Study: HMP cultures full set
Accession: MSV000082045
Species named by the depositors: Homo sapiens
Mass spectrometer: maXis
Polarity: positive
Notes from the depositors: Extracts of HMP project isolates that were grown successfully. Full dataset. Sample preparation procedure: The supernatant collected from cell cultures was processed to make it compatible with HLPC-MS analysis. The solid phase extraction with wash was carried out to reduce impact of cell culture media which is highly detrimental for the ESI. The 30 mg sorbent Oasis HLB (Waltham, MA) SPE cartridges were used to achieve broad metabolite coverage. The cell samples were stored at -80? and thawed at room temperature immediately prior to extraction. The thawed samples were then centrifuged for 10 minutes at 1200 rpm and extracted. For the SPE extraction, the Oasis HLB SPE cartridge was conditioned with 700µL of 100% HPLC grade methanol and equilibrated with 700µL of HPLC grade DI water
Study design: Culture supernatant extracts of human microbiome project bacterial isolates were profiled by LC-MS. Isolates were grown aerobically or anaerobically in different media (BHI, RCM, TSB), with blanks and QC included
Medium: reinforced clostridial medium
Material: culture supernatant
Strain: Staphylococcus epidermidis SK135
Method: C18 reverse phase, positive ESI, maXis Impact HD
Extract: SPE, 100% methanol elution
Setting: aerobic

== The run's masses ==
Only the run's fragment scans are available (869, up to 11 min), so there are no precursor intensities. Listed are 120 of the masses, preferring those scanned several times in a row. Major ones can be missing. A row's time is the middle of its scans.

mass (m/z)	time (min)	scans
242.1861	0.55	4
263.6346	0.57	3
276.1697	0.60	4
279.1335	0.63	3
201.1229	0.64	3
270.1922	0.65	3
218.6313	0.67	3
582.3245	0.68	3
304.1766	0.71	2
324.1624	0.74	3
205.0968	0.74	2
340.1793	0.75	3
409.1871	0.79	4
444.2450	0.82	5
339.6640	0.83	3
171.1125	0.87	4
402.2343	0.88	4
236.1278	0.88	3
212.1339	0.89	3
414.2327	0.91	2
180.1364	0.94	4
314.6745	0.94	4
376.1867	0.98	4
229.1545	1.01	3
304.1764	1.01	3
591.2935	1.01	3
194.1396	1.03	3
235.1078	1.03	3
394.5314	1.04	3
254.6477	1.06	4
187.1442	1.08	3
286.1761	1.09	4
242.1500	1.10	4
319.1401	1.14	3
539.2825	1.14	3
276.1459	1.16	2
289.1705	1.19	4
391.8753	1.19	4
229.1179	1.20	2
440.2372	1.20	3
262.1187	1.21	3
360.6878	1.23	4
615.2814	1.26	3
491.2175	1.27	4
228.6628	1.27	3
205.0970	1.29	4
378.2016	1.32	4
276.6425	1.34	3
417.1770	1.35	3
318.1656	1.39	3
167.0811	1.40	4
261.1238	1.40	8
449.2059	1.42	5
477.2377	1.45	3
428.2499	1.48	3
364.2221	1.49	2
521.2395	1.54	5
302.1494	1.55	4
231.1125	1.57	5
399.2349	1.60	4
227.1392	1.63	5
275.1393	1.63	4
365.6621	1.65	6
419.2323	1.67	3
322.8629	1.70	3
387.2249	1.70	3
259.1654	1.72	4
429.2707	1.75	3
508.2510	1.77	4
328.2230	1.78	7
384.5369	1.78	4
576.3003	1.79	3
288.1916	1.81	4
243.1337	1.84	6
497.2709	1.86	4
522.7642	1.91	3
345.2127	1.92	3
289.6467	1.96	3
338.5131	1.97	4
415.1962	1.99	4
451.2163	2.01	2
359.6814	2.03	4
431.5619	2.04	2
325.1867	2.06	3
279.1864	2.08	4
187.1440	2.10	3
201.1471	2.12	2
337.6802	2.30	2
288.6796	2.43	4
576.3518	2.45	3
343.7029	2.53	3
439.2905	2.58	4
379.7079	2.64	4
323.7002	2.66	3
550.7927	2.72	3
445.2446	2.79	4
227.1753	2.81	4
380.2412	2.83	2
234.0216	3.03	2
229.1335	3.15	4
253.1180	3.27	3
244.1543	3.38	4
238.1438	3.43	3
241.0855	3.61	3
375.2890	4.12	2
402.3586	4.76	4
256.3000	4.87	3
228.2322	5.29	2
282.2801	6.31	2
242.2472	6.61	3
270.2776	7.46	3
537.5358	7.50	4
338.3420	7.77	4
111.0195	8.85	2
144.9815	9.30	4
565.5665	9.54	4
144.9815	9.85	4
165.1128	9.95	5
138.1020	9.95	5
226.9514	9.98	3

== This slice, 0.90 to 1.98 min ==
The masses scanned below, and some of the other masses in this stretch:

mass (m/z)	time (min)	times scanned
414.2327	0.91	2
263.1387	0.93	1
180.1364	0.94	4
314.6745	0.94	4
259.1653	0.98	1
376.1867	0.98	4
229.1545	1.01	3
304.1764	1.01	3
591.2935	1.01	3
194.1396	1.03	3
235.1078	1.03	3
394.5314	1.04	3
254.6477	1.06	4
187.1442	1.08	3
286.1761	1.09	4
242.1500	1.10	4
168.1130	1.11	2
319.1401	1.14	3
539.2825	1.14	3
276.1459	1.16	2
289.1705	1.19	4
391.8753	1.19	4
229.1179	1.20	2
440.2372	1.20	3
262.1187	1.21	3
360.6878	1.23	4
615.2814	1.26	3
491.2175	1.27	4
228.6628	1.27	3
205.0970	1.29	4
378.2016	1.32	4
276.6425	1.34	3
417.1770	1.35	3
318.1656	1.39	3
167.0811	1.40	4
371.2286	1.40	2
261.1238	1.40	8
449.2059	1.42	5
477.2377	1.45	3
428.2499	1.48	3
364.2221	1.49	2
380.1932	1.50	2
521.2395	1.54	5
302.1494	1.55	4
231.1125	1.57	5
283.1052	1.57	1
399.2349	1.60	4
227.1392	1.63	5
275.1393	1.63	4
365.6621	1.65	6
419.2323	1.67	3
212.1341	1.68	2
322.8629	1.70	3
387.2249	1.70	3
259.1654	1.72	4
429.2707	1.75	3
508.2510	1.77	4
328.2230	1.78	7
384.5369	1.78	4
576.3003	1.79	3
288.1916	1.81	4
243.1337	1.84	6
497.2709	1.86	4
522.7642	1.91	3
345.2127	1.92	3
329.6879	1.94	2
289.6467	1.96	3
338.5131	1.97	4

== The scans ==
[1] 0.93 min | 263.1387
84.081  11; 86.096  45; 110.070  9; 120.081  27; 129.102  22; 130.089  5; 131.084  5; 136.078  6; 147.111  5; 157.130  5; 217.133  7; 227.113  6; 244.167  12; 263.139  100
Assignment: C14H19N2O3+; most likely C14H18N2O3 as [M+H]+. No structure assigned. Confidence 0.93.
Peak assignments:
- 84.081 C5H10N+
- 86.096 C5H12N+
- 131.084 C10H11+
- 217.133 C13H17N2O+ (loss of CH2O2)
- 263.139 C14H19N2O3+ (precursor)

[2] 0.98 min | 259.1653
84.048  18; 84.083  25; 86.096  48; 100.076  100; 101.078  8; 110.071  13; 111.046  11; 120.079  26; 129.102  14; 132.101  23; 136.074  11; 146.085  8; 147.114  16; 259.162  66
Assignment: C12H23N2O4+; most likely C12H22N2O4 as [M+H]+. No structure assigned. Confidence 0.89.
Peak assignments:
- 86.096 C5H12N+
- 100.076 C5H10NO+
- 132.101 C6H14NO2+
- 136.074 C8H10NO+
- 259.162 C12H23N2O4+ (precursor)

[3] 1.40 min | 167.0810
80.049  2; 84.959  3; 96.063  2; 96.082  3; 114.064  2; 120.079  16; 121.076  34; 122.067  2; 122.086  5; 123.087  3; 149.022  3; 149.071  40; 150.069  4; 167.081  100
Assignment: C8H11N2O2+; most likely C8H10N2O2 as [M+H]+. No structure assigned. Confidence 0.97.
Peak assignments:
- 80.049 C5H6N+ (loss of C3H5NO2)
- 121.076 C7H9N2+ (loss of CH2O2)
- 149.071 C8H9N2O+ (loss of H2O)
- 167.081 C8H11N2O2+ (precursor)

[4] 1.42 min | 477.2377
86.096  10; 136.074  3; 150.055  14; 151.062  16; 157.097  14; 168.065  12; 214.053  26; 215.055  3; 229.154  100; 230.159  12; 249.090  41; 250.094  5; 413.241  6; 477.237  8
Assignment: C20H37N4O7S+; most likely C20H36N4O7S as [M+H]+. No structure assigned. Confidence 0.90. Class: Polypeptides.
Peak assignments:
- 86.096 C5H12N+
- 150.055 C8H8NO2+
- 157.097 C7H13N2O2+
- 168.065 C8H10NO3+
- 214.053 C9H12NO3S+
- 229.154 C11H21N2O3+
- 477.237 C20H37N4O7S+ (precursor)
Structure candidates for C20H36N4O7S [M+H]+, most likely first:
- CCC(C)C(NC(=O)C1CCCN1C(=O)C(CCS(C)=O)NC(=O)C(N)C(C)O)C(=O)O (in silico) 8%
- CC(C)CC(NC(=O)C1CCCN1C(=O)C(CCS(C)=O)NC(=O)C(N)C(C)O)C(=O)O (in silico) 3%
- not listed 89%

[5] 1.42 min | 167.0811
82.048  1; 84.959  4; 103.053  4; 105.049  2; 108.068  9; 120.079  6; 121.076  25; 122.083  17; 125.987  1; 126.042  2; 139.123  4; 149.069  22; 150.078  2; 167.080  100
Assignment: C8H11N2O2+; most likely C8H10N2O2 as [M+H]+. No structure assigned. Confidence 0.96.
Peak assignments:
- 108.068 C6H8N2+•
- 121.076 C7H9N2+ (loss of CH2O2)
- 122.083 C7H10N2+•
- 149.069 C8H9N2O+ (loss of H2O)
- 167.080 C8H11N2O2+ (precursor)

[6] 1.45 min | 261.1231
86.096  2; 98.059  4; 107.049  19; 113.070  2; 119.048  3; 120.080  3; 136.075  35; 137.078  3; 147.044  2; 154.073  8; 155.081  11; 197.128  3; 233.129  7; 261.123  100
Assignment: Level 3: C14H16N2O3 | [M+H]+ | cyclo(tyrosyl-prolyl) or isomer | O=C1C(Cc2ccc(O)cc2)N=C(O)C2CCCN12.
Peak assignments:
- 98.059 C5H8NO+
- 107.049 C7H7O+
- 113.070 C5H9N2O+
- 119.048 C8H7O+
- 136.075 C8H10NO+
- 147.044 C9H7O2+
- 154.073 C7H10N2O2+•
- 155.081 C7H11N2O2+
- 233.129 C13H17N2O2+ (loss of CO)
- 261.123 C14H17N2O3+ (precursor)

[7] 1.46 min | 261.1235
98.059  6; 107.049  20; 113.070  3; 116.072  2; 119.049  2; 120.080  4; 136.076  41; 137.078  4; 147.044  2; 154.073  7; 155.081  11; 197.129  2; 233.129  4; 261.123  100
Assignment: [M+H]+ of C14H16N2O3. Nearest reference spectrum cyclo(tyrosyl-prolyl), O=C1C(Cc2ccc(O)cc2)N=C(O)C2CCCN12; the fit is partial, so an isomer is as likely.
Peak assignments:
- 98.059 C5H8NO+
- 107.049 C7H7O+
- 113.070 C5H9N2O+
- 119.049 C8H7O+
- 136.076 C8H10NO+
- 147.044 C9H7O2+
- 154.073 C7H10N2O2+•
- 155.081 C7H11N2O2+
- 233.129 C13H17N2O2+ (loss of CO)
- 261.123 C14H17N2O3+ (precursor)

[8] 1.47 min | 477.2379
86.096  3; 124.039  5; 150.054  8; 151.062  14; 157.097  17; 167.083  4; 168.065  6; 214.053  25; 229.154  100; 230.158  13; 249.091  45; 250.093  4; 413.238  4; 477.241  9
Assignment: C20H37N4O7S+; most likely C20H36N4O7S as [M+H]+. No structure assigned. Confidence 0.90. Class: Polypeptides.
Peak assignments:
- 124.039 C6H6NO2+
- 150.054 C8H8NO2+
- 157.097 C7H13N2O2+
- 168.065 C8H10NO3+
- 214.053 C9H12NO3S+
- 229.154 C11H21N2O3+
- 413.238 C19H33N4O6+ (loss of CH4OS)
- 477.241 C20H37N4O7S+ (precursor)
Structure candidates for C20H36N4O7S [M+H]+, most likely first:
- CCC(C)C(NC(=O)C1CCCN1C(=O)C(CCS(C)=O)NC(=O)C(N)C(C)O)C(=O)O (in silico) 8%
- CC(C)CC(NC(=O)C1CCCN1C(=O)C(CCS(C)=O)NC(=O)C(N)C(C)O)C(=O)O (in silico) 3%
- not listed 89%

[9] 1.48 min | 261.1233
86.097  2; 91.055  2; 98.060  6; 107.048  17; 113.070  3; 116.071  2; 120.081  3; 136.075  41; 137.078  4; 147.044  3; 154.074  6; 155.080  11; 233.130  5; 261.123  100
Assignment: C14H16N2O3, [M+H]+: cyclo(tyrosyl-prolyl) or an isomer (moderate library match). O=C1C(Cc2ccc(O)cc2)N=C(O)C2CCCN12.
Peak assignments:
- 91.055 C7H7+
- 98.060 C5H8NO+
- 107.048 C7H7O+
- 113.070 C5H9N2O+
- 136.075 C8H10NO+
- 147.044 C9H7O2+
- 154.074 C7H10N2O2+•
- 155.080 C7H11N2O2+
- 261.123 C14H17N2O3+ (precursor)

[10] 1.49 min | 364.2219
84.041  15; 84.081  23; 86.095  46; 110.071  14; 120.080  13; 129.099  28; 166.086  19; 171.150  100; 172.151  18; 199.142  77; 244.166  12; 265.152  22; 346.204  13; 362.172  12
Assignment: C19H30N3O4+; most likely C19H29N3O4 as [M+H]+. No structure assigned.

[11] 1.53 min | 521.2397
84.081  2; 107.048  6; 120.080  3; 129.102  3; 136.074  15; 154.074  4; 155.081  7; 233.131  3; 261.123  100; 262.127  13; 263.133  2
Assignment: Ion formula C28H33N4O6+; adduct and structure open. Confidence 1.00.
Peak assignments:
- 107.048 C7H7O+
- 136.074 C8H10NO+
- 155.081 C7H11N2O2+
- 261.123 C14H17N2O3+

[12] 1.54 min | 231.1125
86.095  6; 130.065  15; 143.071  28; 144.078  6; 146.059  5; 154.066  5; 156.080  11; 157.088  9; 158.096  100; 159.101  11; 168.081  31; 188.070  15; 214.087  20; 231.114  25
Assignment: Formula C13H14N2O2, ion [M+H]+. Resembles Tetrahydroharman-3-carboxylic acid (CC1NC(C(=O)O)Cc2c1[nH]c1ccccc21) but not peak for peak; possibly an isomer.
Peak assignments:
- 130.065 C9H8N+
- 143.071 C10H9N+•
- 146.059 C9H8NO+ (loss of C4H7NO)
- 154.066 C11H8N+ (loss of C2H7NO2)
- 156.080 C11H10N+ (loss of C2H5NO2)
- 158.096 C11H12N+ (loss of C2H3NO2)
- 168.081 C12H10N+ (loss of CH5NO2)
- 188.070 C11H10NO2+ (loss of C2H5N)
- 214.087 C13H12NO2+ (loss of NH3)
- 231.114 C13H15N2O2+ (precursor)

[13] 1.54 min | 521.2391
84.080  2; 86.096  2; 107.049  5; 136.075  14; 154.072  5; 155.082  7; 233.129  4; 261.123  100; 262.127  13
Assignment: Ion formula C28H33N4O6+; adduct and structure open. Confidence 1.00.
Peak assignments:
- 107.049 C7H7O+
- 136.075 C8H10NO+
- 155.082 C7H11N2O2+
- 233.129 C13H17N2O2+
- 261.123 C14H17N2O3+

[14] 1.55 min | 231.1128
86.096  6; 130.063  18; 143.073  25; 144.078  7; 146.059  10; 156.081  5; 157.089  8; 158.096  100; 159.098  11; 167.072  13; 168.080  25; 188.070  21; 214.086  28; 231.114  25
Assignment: Level 2: Tetrahydroharman-3-carboxylic acid | C13H14N2O2 | [M+H]+ | CC1NC(C(=O)O)Cc2c1[nH]c1ccccc21.
Peak assignments:
- 143.073 C10H9N+•
- 146.059 C9H8NO+ (loss of C4H7NO)
- 158.096 C11H12N+ (loss of C2H3NO2)
- 167.072 C12H9N+•
- 168.080 C12H10N+ (loss of CH5NO2)
- 188.070 C11H10NO2+ (loss of C2H5N)
- 214.086 C13H12NO2+ (loss of NH3)
- 231.114 C13H15N2O2+ (precursor)

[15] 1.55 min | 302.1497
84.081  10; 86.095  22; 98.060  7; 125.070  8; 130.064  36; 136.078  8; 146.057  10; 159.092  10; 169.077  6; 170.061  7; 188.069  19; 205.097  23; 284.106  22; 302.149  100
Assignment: C16H20N3O3+; most likely C16H19N3O3 as [M+H]+. No structure assigned. Confidence 0.93. Class: Carboxylic acids and derivatives.
Peak assignments:
- 84.081 C5H10N+
- 86.095 C5H12N+
- 98.060 C5H8NO+
- 125.070 C6H9N2O+
- 130.064 C9H8N+
- 188.069 C11H10NO2+
- 205.097 C11H13N2O2+ (loss of C5H7NO)
- 302.149 C16H20N3O3+ (precursor)
Structure candidates for C16H19N3O3 [M+H]+, most likely first:
- prolyltryptophan, O=C(O)C(Cc1c[nH]c2ccccc12)NC(=O)C1CCCN1 43%
- not listed 57%

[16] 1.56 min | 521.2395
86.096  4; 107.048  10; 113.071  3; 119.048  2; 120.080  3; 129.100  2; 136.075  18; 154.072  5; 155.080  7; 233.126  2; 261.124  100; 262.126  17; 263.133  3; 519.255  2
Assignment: Ion formula C28H33N4O6+; adduct and structure open. Confidence 1.00. Class: Carboxylic acids and derivatives.
Peak assignments:
- 107.048 C7H7O+
- 136.075 C8H10NO+
- 154.072 C4H12NO5+
- 261.124 C14H17N2O3+

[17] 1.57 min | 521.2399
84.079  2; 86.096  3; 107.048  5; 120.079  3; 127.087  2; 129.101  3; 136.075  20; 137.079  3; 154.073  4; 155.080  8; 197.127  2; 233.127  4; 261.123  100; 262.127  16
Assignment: Ion formula C28H33N4O6+; adduct and structure open. Confidence 1.00.
Peak assignments:
- 107.048 C7H7O+
- 136.075 C8H10NO+
- 155.080 C7H11N2O2+
- 261.123 C14H17N2O3+

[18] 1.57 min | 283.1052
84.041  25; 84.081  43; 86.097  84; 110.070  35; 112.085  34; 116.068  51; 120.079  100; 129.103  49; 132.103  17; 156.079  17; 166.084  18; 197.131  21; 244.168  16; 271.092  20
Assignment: Tentatively cyclo(tyrosyl-prolyl), O=C1NC(Cc2ccc(O)cc2)C(=O)N2CCCC12 or a related isomer (C14H16N2O3, [M+Na]+). Another ion of the same compound would help confirm this. Confidence 0.63.
Peak assignments:
- 84.041 C2H7NNaO+
- 84.081 C5H10N+
- 86.097 C5H12N+

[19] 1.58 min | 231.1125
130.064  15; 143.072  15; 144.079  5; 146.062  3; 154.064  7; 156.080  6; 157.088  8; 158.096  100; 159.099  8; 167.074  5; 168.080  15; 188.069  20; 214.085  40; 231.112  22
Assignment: Level 2: Tetrahydroharman-3-carboxylic acid | C13H14N2O2 | [M+H]+ | CC1NC(C(=O)O)Cc2c1[nH]c1ccccc21.
Peak assignments:
- 130.064 C9H8N+ indolylmethyl (quinolinium)
- 143.072 C10H9N+•
- 154.064 C11H8N+ (loss of C2H7NO2)
- 156.080 C11H10N+ (loss of C2H5NO2)
- 158.096 C11H12N+ (loss of C2H3NO2)
- 168.080 C12H10N+ (loss of CH5NO2)
- 188.069 C11H10NO2+ (loss of C2H5N)
- 214.085 C13H12NO2+ (loss of NH3)
- 231.112 C13H15N2O2+ (precursor)

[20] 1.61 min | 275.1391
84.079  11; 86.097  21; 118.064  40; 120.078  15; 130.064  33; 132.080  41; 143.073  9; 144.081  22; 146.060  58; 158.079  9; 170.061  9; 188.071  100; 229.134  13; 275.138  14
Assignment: C15H19N2O3+; most likely C15H18N2O3 as [M+H]+. No structure assigned. Confidence 0.94. Class: Indoles and derivatives.
Peak assignments:
- 86.097 C5H12N+
- 118.064 C8H8N+
- 130.064 C9H8N+
- 132.080 C9H10N+
- 144.081 C10H10N+
- 146.060 C9H8NO+
- 158.079 C7H12NO3+
- 188.071 C11H10NO2+ (loss of C4H9NO)
- 229.134 C14H17N2O+ (loss of CH2O2)
- 275.138 C15H19N2O3+ (precursor)
Structure candidates for C15H18N2O3 [M+H]+, most likely first:
- CC(=O)C(C)NC(Cc1c[nH]c2ccccc12)C(=O)O (in silico) 9%
- 3-(1H-indol-3-yl)-2-(2-methylpropanamido)propanoic acid, CC(C)C(=O)NC(Cc1c[nH]c2ccccc12)C(=O)O 8%
- not listed 83%

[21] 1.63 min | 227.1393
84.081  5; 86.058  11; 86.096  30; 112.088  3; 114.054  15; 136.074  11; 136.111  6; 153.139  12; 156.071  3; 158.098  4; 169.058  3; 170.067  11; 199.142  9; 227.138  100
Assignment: C11H19N2O3+; most likely C11H18N2O3 as [M+H]+. No structure assigned. Confidence 0.99. Class: Carboxylic acids and derivatives.
Peak assignments:
- 84.081 C5H10N+
- 86.096 C5H12N+
- 114.054 C5H8NO2+
- 136.074 C8H10NO+ (loss of C3H9NO2)
- 136.111 C9H14N+ (loss of C2H5NO3)
- 153.139 C9H17N2+ (loss of C2H2O3)
- 170.067 C7H10N2O3+•
- 227.138 C11H19N2O3+ (precursor)
Structure candidates for C11H18N2O3 [M+H]+, most likely first:
- cyclo(L-Leu-L-4-Hyp), CC(C)CC1NC(=O)C2CC(O)CN2C1=O 16%
- CCC(C)C1NC(=O)C2CC(O)CN2C1=O 14%
- CC(C)CC1NC(=O)C2C(O)CCN2C1=O 4%
- CCC(C)C1NC(=O)C2C(O)CCN2C1=O 4%
- CCC(C)C1NC(=O)C2CCC(O)N2C1=O 3%
- not listed 59%

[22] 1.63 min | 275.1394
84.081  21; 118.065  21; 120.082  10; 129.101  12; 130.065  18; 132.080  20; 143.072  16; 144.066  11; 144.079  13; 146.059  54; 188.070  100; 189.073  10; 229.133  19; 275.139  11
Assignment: C15H19N2O3+; most likely C15H18N2O3 as [M+H]+. No structure assigned. Confidence 0.93. Class: Indoles and derivatives.
Peak assignments:
- 84.081 C5H10N+
- 118.065 C8H8N+
- 130.065 C9H8N+
- 132.080 C9H10N+
- 143.072 C10H9N+•
- 144.066 C6H10NO3+
- 146.059 C9H8NO+
- 188.070 C11H10NO2+ (loss of C4H9NO)
- 229.133 C14H17N2O+ (loss of CH2O2)
- 275.139 C15H19N2O3+ (precursor)
Structure candidates for C15H18N2O3 [M+H]+, most likely first:
- CC(=O)C(C)NC(Cc1c[nH]c2ccccc12)C(=O)O (in silico) 9%
- 3-(1H-indol-3-yl)-2-(2-methylpropanamido)propanoic acid, CC(C)C(=O)NC(Cc1c[nH]c2ccccc12)C(=O)O 8%
- not listed 83%

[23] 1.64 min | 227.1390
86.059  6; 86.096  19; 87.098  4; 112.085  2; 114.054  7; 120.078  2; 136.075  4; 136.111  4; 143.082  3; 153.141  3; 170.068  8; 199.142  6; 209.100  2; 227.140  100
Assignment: Ion formula C11H19N2O3+; adduct and structure open. Confidence 0.97.
Peak assignments:
- 86.059 C4H8NO+
- 86.096 C5H12N+
- 114.054 C5H8NO2+
- 136.075 C8H10NO+ (loss of C3H9NO2)
- 136.111 C9H14N+ (loss of C2H5NO3)
- 143.082 C6H11N2O2+ (loss of C5H8O)
- 170.068 C7H10N2O3+•
- 199.142 C10H19N2O2+ (loss of CO)
- 227.140 C11H19N2O3+ (precursor)

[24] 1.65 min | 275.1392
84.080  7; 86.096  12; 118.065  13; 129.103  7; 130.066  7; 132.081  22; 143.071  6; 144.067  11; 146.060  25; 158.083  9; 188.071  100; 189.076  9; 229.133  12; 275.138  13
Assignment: Level 3: related to the [M+H]+ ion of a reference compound, CC(C)C(NC(Cc1c[nH]c2ccccc12)C(=O)O)C(=O)O, with -CH2O (-30.0106 Da). (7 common, 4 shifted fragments) Likely C15H18N2O3, observed as [M+H]+. The formula is firmer than the structure.
Peak assignments:
- 118.065 C8H8N+
- 132.081 C9H10N+
- 144.067 C9H8N2+•
- 146.060 C9H8NO+
- 188.071 C11H10NO2+ (loss of C4H9NO)
- 229.133 C14H17N2O+ (loss of CH2O2)
- 275.138 C15H19N2O3+ (precursor)

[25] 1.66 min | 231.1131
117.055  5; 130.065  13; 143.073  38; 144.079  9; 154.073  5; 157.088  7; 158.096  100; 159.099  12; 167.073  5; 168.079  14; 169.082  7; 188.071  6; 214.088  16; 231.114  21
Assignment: Formula C13H14N2O2, ion [M+H]+. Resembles Tetrahydroharman-3-carboxylic acid (CC1NC(C(=O)O)Cc2c1[nH]c1ccccc21) but not peak for peak; possibly an isomer.
Peak assignments:
- 130.065 C9H8N+
- 143.073 C10H9N+•
- 158.096 C11H12N+ (loss of C2H3NO2)
- 168.079 C12H10N+ (loss of CH5NO2)
- 188.071 C11H10NO2+ (loss of C2H5N)
- 231.114 C13H15N2O2+ (precursor)

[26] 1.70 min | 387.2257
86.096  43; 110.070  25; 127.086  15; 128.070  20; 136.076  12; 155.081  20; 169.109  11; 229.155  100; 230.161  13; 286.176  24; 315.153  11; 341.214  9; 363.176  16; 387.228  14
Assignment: C17H31N4O6+; most likely C17H30N4O6 as [M+H]+. No structure assigned. Confidence 0.91.
Peak assignments:
- 86.096 C5H12N+
- 110.070 C5H8N3+
- 127.086 C6H11N2O+
- 128.070 C6H10NO2+
- 136.076 C8H10NO+
- 155.081 C7H11N2O2+
- 169.109 C7H13N4O+
- 229.155 C11H21N2O3+
- 286.176 C13H24N3O4+
- 315.153 C14H23N2O6+ (loss of C3H8N2)
Structure candidates for C17H30N4O6 [M+H]+, most likely first:
- CCC(C)C(NC(=O)C1CCCN1C(=O)CNC(=O)C(N)C(C)O)C(=O)O (in silico) 8%
- CC(C)CC(NC(=O)C1CCCN1C(=O)CNC(=O)C(N)C(C)O)C(=O)O (in silico) 4%
- not listed 88%

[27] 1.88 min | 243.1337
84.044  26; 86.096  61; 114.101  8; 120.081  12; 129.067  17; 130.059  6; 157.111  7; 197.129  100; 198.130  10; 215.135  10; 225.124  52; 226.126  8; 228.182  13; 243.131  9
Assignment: C11H19N2O4+; most likely C11H18N2O4 as [M+H]+. No structure assigned. This scan alone may not settle the call. Confidence 0.77.
Peak assignments:
- 84.044 C4H6NO+
- 86.096 C5H12N+
- 197.129 C10H17N2O2+ (loss of CH2O2)
- 225.124 C11H17N2O3+ (loss of H2O)
- 243.131 C11H19N2O4+ (precursor)
Structure candidates for C11H18N2O4 [M+H]+, most likely first:
- PyroglutamylIsoleucine, CCC(C)C(NC(=O)C1CCC(=O)N1)C(=O)O 6%
- Pyroglutamylleucine, CC(C)CC(NC(=O)C1CCC(=O)N1)C(=O)O 5%
- not listed 89%

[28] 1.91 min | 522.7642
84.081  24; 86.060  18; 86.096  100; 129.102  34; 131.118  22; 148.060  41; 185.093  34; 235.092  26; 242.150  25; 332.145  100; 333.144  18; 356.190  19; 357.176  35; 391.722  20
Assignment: Fragments with one fitting formula: 131.118 C6H15N2O+, 86.096 C5H12N+, 86.060 C4H8NO+, 84.081 C5H10N+. Commonly read as 86.096 (leucine or isoleucine immonium), 84.081 (lysine or pipecolate immonium), though other structures fit. No formula scored well. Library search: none.

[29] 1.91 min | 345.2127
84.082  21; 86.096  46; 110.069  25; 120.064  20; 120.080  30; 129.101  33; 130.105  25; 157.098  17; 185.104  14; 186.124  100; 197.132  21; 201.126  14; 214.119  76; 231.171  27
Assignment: Best ion formula, uncertain: C15H29N4O5+. This scan alone may not settle the call. Confidence 0.80.
Peak assignments:
- 84.082 C5H10N+
- 86.096 C5H12N+
- 120.064 C4H10NO3+
- 186.124 C8H16N3O2+
- 231.171 C11H23N2O3+

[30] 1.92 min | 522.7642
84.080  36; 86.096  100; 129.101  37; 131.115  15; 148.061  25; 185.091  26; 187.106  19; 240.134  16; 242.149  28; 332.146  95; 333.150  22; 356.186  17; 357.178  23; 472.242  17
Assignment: Fragments with one fitting formula: 86.096 C5H12N+, 84.080 C5H10N+. Commonly read as 86.096 (leucine or isoleucine immonium), 84.080 (lysine or pipecolate immonium), though other structures fit. No formula scored well. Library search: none.

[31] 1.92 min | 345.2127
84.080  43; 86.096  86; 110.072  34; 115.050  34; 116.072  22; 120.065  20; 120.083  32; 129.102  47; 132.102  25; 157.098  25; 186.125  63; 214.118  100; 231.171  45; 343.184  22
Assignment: Best ion formula, uncertain: C15H29N4O5+. Confidence 0.64.
Peak assignments:
- 84.080 C5H10N+
- 86.096 C5H12N+
- 110.072 C5H8N3+
- 115.050 C4H7N2O2+
- 132.102 C6H14NO2+
- 214.118 C9H16N3O3+
- 231.171 C11H23N2O3+
Structure candidates for C15H28N4O5 [M+H]+, most likely first:
- Asn-Val-Leu, CC(C)CC(NC(=O)C(NC(=O)C(N)CC(N)=O)C(C)C)C(=O)O 8%
- Asn-Val-Ile, CCC(C)C(NC(=O)C(NC(=O)C(N)CC(N)=O)C(C)C)C(=O)O 6%
- CCC(C)C(NC(=O)C(NC(=O)CNC(=O)CN)C(C)C)C(=O)O (in silico) 4%
- not listed 82%

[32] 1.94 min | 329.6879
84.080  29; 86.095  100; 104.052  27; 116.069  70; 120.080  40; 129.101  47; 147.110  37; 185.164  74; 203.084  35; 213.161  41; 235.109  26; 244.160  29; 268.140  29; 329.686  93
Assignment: Fragments with one fitting formula: 116.069 C5H10NO2+, 86.095 C5H12N+, 84.080 C5H10N+. Commonly read as 86.095 (leucine or isoleucine immonium), 84.080 (lysine or pipecolate immonium), though other structures fit. No formula scored well. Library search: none.

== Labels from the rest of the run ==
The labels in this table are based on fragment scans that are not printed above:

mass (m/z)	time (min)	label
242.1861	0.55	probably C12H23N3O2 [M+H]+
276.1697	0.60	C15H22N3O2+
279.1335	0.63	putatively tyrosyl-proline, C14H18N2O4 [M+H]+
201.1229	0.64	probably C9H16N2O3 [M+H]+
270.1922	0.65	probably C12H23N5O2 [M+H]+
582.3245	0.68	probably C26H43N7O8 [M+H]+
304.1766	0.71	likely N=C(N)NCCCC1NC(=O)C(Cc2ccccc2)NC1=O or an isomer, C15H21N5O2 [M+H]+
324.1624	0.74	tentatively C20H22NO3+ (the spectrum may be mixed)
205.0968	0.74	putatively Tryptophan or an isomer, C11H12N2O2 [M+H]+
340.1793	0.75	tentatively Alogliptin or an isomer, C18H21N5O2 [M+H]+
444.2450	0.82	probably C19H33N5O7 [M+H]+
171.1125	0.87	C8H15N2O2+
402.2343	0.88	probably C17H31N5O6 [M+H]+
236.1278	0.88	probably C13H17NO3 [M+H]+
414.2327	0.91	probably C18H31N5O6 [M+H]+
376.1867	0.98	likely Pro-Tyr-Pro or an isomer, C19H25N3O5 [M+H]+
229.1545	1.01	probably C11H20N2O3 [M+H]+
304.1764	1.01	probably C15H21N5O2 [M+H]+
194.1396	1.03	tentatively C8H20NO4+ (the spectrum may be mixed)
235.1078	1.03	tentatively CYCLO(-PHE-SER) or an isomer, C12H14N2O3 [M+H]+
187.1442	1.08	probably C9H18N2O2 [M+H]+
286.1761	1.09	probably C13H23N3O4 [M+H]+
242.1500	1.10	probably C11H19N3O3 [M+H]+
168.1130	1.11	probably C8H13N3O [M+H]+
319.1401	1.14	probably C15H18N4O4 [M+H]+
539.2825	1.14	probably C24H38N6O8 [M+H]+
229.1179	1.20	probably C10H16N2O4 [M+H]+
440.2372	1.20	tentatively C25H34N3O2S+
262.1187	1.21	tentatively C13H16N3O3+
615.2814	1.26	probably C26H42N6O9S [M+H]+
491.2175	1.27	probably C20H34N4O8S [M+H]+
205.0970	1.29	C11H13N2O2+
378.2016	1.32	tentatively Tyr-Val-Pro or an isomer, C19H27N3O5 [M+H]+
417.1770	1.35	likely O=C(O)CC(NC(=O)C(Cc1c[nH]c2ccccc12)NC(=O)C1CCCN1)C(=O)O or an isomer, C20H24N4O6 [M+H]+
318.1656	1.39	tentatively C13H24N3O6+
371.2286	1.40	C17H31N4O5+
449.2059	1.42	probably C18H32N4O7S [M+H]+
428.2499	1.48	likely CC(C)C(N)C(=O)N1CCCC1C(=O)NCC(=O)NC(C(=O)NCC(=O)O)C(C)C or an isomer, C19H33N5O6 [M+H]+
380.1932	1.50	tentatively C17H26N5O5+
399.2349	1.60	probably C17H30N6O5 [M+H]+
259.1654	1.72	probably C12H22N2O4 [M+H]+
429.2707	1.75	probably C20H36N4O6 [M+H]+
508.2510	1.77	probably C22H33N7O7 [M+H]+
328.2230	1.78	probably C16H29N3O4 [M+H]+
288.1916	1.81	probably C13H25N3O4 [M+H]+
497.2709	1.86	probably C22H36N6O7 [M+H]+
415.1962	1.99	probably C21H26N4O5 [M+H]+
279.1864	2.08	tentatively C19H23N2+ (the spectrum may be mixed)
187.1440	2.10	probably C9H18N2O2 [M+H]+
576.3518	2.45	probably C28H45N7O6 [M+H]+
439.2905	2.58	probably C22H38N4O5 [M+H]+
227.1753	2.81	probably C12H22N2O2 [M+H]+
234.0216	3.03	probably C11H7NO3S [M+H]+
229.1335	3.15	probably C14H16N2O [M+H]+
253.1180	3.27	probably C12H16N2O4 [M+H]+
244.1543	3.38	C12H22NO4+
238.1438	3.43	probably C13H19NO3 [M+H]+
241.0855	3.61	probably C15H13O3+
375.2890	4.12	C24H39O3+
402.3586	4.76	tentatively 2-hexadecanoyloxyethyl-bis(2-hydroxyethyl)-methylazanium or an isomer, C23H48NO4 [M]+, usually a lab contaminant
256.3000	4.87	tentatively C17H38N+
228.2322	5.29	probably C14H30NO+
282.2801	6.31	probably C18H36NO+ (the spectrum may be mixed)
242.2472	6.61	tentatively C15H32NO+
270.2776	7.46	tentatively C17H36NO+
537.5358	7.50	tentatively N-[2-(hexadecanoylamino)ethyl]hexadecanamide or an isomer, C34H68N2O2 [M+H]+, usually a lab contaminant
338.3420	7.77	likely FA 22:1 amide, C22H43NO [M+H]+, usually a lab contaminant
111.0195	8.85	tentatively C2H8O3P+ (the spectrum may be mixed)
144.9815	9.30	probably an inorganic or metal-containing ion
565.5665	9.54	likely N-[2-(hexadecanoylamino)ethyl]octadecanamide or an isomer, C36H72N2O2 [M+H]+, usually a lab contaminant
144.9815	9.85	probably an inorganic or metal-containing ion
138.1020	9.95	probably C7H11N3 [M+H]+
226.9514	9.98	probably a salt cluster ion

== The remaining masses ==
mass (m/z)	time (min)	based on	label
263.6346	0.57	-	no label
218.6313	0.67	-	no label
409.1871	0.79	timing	probably [2M+H]+ of the molecule that gives 205.0968 (putatively Tryptophan or an isomer)
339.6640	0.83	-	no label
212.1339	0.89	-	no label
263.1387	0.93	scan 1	probably C14H18N2O3 [M+H]+
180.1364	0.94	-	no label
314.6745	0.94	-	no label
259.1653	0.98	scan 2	probably C12H22N2O4 [M+H]+
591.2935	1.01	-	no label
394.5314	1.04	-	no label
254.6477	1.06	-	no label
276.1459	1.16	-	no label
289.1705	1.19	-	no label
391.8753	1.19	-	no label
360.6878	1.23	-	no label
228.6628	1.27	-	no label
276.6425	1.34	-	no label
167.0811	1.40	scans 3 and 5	probably C8H10N2O2 [M+H]+
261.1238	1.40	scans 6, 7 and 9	tentatively cyclo(tyrosyl-prolyl) or an isomer, C14H16N2O3 [M+H]+
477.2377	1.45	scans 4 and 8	probably C20H36N4O7S [M+H]+
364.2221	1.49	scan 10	probably C19H29N3O4 [M+H]+
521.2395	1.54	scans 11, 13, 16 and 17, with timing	probably [2M+H]+ of the molecule that gives 283.1052 (tentatively cyclo(tyrosyl-prolyl) or an isomer)
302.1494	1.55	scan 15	probably C16H19N3O3 [M+H]+
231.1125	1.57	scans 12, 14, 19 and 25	putatively Tetrahydroharman-3-carboxylic acid, C13H14N2O2 [M+H]+
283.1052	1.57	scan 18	tentatively cyclo(tyrosyl-prolyl) or an isomer, C14H16N2O3 [M+Na]+
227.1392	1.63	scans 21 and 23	probably C11H18N2O3 [M+H]+
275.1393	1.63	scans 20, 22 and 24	probably C15H18N2O3 [M+H]+
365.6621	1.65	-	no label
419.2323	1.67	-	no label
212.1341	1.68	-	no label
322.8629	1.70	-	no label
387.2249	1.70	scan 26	probably C17H30N4O6 [M+H]+
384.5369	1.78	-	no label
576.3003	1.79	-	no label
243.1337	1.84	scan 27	probably C11H18N2O4 [M+H]+
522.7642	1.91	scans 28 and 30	no label
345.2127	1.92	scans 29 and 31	tentatively C15H29N4O5+
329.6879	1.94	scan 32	no label
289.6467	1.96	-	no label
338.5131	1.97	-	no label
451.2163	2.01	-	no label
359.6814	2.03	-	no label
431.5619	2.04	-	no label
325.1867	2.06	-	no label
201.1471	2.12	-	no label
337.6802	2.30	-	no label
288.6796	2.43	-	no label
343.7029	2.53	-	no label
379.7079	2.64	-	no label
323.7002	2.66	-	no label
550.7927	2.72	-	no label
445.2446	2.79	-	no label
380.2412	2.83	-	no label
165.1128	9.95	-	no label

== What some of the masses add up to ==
- At 0.74 min, 2 masses probably come from one molecule, putatively Tryptophan or an isomer (C11H12N2O2): 205.0968 [M+H]+ and 409.1871 [2M+H]+.
- At 1.57 min, 2 masses probably come from one molecule, tentatively cyclo(tyrosyl-prolyl) or an isomer (C14H16N2O3): 283.1052 [M+Na]+ and 521.2395 [2M+H]+.